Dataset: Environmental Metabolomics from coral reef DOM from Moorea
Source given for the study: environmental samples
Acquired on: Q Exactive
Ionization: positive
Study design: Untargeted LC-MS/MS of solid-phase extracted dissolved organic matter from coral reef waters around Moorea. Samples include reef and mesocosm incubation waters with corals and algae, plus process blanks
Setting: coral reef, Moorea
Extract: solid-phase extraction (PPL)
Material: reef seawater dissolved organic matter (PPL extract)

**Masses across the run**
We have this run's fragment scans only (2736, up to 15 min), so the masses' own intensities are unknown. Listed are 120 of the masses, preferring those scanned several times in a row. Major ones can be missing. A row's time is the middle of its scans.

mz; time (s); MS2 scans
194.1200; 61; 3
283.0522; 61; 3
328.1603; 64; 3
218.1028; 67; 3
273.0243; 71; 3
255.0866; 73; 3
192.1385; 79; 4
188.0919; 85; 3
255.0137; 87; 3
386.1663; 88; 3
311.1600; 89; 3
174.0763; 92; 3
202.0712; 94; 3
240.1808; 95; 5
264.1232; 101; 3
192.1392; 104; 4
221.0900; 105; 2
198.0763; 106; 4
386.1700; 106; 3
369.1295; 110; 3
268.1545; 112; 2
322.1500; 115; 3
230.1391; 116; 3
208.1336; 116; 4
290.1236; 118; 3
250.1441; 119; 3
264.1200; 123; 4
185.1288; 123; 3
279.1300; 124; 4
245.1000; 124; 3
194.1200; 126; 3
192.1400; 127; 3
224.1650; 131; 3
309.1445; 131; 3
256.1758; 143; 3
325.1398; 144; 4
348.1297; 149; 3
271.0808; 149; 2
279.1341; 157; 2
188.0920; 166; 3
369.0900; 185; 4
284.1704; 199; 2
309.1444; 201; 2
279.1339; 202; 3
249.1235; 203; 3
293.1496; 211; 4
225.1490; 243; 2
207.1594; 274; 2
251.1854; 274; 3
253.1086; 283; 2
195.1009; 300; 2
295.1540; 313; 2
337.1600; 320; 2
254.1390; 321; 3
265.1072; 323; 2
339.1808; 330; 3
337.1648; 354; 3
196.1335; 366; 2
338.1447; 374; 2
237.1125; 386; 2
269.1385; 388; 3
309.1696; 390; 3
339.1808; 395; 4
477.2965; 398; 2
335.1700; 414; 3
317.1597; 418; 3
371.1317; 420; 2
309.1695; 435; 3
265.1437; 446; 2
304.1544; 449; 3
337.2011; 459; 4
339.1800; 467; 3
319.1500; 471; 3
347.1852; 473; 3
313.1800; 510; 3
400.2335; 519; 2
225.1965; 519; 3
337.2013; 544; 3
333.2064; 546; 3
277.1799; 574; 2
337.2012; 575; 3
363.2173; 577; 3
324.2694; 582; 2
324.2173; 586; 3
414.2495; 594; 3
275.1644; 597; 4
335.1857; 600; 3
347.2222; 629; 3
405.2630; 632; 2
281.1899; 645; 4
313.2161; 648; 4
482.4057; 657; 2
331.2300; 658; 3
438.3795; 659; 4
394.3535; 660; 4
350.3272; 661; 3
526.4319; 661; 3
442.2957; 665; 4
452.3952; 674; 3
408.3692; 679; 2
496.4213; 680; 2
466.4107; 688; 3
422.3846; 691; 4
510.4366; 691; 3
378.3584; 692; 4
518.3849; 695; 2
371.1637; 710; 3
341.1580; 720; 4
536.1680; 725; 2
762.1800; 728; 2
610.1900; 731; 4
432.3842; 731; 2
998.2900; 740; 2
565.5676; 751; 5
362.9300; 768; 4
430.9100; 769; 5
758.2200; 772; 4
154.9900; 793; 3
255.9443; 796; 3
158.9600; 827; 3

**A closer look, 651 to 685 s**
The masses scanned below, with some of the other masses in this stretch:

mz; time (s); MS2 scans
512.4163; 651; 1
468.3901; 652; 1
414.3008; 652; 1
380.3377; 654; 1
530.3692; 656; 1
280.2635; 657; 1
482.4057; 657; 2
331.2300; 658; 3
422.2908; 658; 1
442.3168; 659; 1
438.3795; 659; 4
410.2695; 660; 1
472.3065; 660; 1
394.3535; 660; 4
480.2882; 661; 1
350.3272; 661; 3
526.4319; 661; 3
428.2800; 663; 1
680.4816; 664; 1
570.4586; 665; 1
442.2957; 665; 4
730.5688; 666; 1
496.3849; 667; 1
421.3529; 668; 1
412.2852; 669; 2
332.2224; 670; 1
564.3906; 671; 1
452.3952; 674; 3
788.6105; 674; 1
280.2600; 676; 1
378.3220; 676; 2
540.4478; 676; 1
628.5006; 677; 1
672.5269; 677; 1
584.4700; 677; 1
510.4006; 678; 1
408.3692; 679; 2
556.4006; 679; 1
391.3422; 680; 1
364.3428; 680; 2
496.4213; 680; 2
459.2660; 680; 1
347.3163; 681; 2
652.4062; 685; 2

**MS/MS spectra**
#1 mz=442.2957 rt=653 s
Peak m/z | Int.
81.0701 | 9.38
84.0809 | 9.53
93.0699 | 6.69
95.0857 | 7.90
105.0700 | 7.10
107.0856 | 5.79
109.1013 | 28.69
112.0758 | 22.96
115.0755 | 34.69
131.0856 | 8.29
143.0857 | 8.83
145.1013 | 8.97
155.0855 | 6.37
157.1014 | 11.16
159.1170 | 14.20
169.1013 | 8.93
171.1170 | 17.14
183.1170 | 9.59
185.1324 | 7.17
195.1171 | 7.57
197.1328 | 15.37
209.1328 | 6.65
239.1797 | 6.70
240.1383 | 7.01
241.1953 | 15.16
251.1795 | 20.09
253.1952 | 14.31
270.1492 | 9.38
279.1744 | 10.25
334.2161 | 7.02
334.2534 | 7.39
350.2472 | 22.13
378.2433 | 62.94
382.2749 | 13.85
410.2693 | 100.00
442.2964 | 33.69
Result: Fragment formulas: 410.2693 C26H36NO3+, 378.2433 C25H32NO2+, 115.0755 C6H11O2+, 109.1013 C8H13+. Composition C27H40NO4+; not identified further.

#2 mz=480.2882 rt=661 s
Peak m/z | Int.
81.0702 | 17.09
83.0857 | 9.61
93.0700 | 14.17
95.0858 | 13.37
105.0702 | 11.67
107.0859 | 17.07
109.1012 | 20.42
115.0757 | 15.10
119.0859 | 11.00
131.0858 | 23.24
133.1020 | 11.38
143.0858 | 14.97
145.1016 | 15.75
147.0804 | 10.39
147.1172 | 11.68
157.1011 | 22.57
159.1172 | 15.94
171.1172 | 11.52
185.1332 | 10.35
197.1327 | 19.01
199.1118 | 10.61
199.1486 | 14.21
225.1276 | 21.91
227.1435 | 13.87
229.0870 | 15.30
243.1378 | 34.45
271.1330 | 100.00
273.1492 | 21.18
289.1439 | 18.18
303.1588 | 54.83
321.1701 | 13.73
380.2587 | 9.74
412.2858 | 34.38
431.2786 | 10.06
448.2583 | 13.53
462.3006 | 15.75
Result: Fragments with one fitting formula: 159.1172 C12H15+, 157.1011 C12H13+, 109.1012 C8H13+, 107.0859 C8H11+, 81.0702 C6H9+. Candidate ion formulas, none certain: C26H43NO5P+ 0.23. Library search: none.

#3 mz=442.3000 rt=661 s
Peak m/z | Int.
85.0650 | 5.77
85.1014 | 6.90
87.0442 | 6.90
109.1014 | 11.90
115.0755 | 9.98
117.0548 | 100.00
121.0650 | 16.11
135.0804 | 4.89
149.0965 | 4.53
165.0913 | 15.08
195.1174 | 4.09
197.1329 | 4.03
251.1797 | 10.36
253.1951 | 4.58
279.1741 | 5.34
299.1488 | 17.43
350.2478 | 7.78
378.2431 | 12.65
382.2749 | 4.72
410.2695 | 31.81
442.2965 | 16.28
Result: Fragments with one fitting formula: 165.0913 C10H13O2+, 121.0650 C8H9O+, 117.0548 C5H9O3+, 115.0755 C6H11O2+, 109.1014 C8H13+. No confident formula. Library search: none.

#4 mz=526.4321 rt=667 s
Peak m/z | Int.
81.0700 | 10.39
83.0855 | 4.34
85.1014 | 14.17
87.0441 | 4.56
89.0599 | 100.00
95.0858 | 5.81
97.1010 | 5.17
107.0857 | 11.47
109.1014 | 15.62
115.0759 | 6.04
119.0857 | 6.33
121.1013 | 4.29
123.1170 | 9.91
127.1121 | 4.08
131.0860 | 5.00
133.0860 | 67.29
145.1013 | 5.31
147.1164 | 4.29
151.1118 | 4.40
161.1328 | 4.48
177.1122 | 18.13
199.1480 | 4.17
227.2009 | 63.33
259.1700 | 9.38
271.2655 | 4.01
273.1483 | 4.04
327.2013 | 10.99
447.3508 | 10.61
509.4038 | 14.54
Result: C27H60NO8+; most likely C27H56O8 as [M+NH4]+. No structure assigned.
Ranked candidates for C27H56O8 [M+NH4]+:
  CCCCCCCCCCCCCOCCOCCOCCOCCOCCOCCOCCO: 0.45
  CC(C)CCCCCCCCCCOCCOCCOCCOCCOCCOCCOCCO: 0.06
  something else: 0.49

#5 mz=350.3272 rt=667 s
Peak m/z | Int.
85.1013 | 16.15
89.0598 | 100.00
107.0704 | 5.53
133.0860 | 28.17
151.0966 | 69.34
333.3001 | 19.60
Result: Losses from the precursor: NH3 to 333.3001. [M+NH4]+ of C19H40O4; a weak lead is 2-[2-(2-tridecoxyethoxy)ethoxy]ethanol, CCCCCCCCCCCCCOCCOCCOCCO or something close to it.

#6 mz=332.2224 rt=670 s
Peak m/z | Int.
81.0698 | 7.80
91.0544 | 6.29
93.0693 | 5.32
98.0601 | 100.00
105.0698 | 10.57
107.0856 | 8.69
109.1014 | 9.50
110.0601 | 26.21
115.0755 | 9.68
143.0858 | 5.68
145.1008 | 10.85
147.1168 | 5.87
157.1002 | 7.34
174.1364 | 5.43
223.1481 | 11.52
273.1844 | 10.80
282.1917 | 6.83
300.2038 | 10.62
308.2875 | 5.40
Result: Composition C20H30NO3+; not identified further. Likely class: Steroids and steroid derivatives.

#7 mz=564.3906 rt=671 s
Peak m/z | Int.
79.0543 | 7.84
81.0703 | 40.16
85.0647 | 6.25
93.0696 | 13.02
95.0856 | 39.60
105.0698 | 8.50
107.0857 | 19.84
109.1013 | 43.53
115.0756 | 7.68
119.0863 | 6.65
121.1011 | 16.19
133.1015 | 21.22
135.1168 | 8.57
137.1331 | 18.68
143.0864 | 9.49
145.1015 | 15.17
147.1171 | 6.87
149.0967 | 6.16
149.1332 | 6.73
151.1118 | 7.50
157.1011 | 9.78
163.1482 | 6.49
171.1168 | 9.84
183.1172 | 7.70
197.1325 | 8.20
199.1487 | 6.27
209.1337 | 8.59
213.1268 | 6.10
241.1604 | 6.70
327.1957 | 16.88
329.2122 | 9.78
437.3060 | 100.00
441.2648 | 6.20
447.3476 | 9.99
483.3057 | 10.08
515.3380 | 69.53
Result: Ion formula probably C32H54NO7+.

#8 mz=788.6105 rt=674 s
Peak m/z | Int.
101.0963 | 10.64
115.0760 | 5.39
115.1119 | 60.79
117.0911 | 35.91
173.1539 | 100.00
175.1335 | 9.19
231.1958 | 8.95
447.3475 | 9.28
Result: C40H86NO13+; most likely C40H82O13 as [M+NH4]+. No structure assigned.
Ranked candidates for C40H82O13 [M+NH4]+:
  CCCCOCC(C)OCC(C)OCC(C)OCC(C)OCC(C)OCC(C)OCC(C)OCC(C)OCC(C)OCC(C)OCC(C)OCC(C)O: 0.49
  CCCCOC(C)COC(C)COC(C)COC(C)COC(C)COC(C)COC(C)COC(C)COC(C)COC(C)COC(C)COC(C)CO: 0.15
  something else: 0.36

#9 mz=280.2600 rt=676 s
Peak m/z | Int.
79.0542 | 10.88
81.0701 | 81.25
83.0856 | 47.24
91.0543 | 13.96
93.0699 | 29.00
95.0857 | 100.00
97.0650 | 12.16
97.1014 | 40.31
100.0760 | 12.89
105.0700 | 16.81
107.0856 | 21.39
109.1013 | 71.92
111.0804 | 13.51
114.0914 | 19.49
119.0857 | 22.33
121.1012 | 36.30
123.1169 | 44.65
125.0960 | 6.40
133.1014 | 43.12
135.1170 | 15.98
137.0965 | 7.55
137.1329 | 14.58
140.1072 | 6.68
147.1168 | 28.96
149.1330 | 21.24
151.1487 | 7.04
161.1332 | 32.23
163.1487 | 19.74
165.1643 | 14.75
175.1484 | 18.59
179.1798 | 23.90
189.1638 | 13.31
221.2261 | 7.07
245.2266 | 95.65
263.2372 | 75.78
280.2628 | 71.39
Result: Fragments with one fitting formula: 79.0542 C6H7+. No confident formula. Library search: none.

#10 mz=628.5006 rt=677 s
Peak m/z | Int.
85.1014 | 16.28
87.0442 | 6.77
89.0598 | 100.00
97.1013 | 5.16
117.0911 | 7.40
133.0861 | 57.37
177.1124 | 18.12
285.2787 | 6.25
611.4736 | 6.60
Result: Level 3: related to the [M+NH4]+ ion of Polidocanol, CCCCCCCCCCCCOCCOCCOCCOCCOCCOCCOCCOCCOCCO, with +C2H4 (+28.0313 Da). Formula C32H66O10, [M+NH4]+. Suggests C2H4 more (chain two carbons longer, or two methyls).

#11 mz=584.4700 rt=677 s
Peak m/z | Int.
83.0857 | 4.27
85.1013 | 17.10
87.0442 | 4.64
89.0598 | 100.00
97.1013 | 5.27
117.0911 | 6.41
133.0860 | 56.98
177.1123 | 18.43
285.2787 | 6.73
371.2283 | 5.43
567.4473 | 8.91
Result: Fragments with one fitting formula: 133.0860 C6H13O3+, 117.0911 C6H13O2+, 97.1013 C7H13+, 89.0598 C4H9O2+, 85.1013 C6H13+. Possible markers: 133.0860 (polyethylene glycol unit), 89.0598 (polyethylene glycol unit). No confident formula. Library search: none.

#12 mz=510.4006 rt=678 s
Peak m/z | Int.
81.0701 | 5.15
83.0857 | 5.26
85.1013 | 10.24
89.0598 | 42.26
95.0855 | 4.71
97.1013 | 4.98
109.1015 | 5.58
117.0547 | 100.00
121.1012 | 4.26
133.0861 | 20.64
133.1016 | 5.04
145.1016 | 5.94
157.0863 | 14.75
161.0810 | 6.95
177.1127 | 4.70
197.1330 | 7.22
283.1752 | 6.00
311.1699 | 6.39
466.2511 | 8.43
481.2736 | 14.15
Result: C26H56NO8+; most likely C26H52O8 as [M+NH4]+. No structure assigned.
Ranked candidates for C26H52O8 [M+NH4]+:
  CCCCCCCCCCCCCOCCOCCOCCOCCOCCOCC(=O)OC: 0.52
  something else: 0.48

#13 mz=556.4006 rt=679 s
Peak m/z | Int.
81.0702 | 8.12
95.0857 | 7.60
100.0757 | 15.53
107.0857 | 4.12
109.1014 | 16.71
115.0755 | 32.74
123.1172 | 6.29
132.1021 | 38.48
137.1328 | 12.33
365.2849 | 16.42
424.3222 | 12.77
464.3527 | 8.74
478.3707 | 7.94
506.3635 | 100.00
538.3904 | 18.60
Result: Composition C34H54NO5+; not identified further.

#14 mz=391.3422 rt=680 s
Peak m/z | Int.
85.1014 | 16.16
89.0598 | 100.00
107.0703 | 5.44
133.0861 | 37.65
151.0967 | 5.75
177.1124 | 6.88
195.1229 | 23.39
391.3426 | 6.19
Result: Assigned product ions: 195.1229 C8H19O5+, 151.0967 C6H15O4+, 85.1014 C6H13+. Composition C22H47O5+; not identified further. Likely class: Organooxygen compounds.

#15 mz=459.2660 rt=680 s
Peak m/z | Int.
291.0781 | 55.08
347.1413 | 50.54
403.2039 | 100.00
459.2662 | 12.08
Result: Losses from the precursor: C4H8 to 403.2039. Assigned ions: 403.2039 C23H32O4P+, 291.0781 C15H16O4P+. Ion formula probably C27H40O4P+.

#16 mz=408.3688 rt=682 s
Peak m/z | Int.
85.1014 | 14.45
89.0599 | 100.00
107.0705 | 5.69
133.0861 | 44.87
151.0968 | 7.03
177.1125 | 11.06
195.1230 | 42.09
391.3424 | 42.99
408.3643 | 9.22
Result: Losses from the precursor: NH3 to 391.3424. [M+NH4]+ of C22H46O5; a weak lead is 2-[2-[2-(2-tetradecoxyethoxy)ethoxy]ethoxy]ethanol, CCCCCCCCCCCCCCOCCOCCOCCOCCO or something close to it.

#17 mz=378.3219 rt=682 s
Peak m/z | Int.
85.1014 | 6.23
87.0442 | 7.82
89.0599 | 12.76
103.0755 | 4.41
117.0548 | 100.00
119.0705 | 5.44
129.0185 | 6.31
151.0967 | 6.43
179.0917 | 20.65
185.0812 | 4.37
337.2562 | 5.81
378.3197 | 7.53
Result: [M+NH4]+ of C20H40O5; a weak lead is methyl 2-[2-(2-tridecoxyethoxy)ethoxy]acetate, CCCCCCCCCCCCCOCCOCCOCC(=O)OC or something close to it.

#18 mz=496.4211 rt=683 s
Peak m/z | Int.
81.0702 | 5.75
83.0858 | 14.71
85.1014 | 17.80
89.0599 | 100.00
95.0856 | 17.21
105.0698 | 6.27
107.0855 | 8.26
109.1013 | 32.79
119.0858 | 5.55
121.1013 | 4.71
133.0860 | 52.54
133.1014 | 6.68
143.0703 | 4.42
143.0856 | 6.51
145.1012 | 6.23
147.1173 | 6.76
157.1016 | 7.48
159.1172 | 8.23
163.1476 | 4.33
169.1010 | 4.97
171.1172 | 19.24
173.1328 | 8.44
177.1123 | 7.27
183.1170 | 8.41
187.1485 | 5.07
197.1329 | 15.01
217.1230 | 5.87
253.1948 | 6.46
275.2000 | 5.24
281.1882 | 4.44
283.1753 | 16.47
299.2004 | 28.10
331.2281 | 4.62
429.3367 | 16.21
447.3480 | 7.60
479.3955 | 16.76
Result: Losses from the precursor: NH3 to 479.3955. Ion formula probably C26H58NO7+.
Ranked candidates for C26H54O7 [M+NH4]+:
  3,6,9,12,15,18-Hexaoxadotriacontan-1-ol, CCCCCCCCCCCCCCOCCOCCOCCOCCOCCOCCO: 0.20
  something else: 0.80

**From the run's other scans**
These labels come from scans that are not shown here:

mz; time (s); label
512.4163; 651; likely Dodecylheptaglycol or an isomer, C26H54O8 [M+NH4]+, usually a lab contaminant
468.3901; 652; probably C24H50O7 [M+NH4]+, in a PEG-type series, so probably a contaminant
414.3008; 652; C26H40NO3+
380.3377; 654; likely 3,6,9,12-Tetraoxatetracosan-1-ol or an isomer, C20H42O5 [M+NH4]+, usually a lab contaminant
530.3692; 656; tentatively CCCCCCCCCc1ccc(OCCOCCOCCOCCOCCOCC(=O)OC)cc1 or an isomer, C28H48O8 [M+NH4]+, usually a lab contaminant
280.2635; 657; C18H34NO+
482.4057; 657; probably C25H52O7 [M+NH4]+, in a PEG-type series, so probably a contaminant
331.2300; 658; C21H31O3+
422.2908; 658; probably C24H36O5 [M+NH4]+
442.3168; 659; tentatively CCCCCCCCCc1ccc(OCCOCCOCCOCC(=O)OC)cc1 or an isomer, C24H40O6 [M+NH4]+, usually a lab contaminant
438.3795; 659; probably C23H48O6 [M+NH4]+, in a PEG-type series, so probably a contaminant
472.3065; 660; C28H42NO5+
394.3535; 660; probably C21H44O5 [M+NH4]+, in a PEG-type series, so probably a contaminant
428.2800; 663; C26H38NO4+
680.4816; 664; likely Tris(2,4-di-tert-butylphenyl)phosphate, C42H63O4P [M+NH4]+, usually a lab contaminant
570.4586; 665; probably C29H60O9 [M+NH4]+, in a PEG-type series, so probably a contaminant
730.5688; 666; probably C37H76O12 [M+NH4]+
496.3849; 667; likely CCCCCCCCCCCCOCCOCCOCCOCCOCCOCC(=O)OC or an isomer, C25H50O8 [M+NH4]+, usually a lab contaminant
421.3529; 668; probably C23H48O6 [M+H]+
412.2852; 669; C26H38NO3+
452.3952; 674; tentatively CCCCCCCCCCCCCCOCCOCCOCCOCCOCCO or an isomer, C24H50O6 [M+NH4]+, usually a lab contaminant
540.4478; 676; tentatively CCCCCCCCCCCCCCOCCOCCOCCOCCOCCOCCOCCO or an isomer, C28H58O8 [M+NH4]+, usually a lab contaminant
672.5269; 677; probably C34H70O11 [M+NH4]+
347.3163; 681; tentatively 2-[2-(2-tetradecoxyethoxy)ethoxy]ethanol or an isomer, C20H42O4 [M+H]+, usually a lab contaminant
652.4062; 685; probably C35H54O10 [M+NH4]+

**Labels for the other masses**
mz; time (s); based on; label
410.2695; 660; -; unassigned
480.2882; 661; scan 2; unassigned
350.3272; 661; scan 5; tentatively 2-[2-(2-tridecoxyethoxy)ethoxy]ethanol or an isomer, C19H40O4 [M+NH4]+, usually a lab contaminant
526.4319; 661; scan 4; probably C27H56O8 [M+NH4]+, in a PEG-type series, so probably a contaminant
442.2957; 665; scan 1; C27H40NO4+
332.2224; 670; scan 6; C20H30NO3+
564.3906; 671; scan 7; tentatively C32H54NO7+
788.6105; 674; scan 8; probably C40H82O13 [M+NH4]+
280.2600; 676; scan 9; unassigned
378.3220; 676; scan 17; tentatively methyl 2-[2-(2-tridecoxyethoxy)ethoxy]acetate or an isomer, C20H40O5 [M+NH4]+, usually a lab contaminant
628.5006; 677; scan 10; probably C32H66O10 [M+NH4]+
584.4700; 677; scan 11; unassigned
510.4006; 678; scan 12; probably C26H52O8 [M+NH4]+
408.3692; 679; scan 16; tentatively 2-[2-[2-(2-tetradecoxyethoxy)ethoxy]ethoxy]ethanol or an isomer, C22H46O5 [M+NH4]+, usually a lab contaminant
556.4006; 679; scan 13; C34H54NO5+
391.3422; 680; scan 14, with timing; probably [M+H]+ of the molecule that gives 408.3692 (C22H46O5), usually a lab contaminant
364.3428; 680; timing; probably [M+NH4]+ of the molecule that gives 347.3163 (tentatively 2-[2-(2-tetradecoxyethoxy)ethoxy]ethanol or an isomer), usually a lab contaminant
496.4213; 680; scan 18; tentatively C26H58NO7+, in a PEG-type series, so probably a contaminant
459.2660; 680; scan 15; tentatively C27H40O4P+

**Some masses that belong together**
- At 679 s, 2 masses probably come from one molecule, tentatively 2-[2-[2-(2-tetradecoxyethoxy)ethoxy]ethoxy]ethanol or an isomer (C22H46O5), usually a lab contaminant: 408.3692 [M+NH4]+ and 391.3422 [M+H]+.
- At 681 s, 2 masses probably come from one molecule, tentatively 2-[2-(2-tetradecoxyethoxy)ethoxy]ethanol or an isomer (C20H42O4), usually a lab contaminant: 347.3163 [M+H]+ and 364.3428 [M+NH4]+.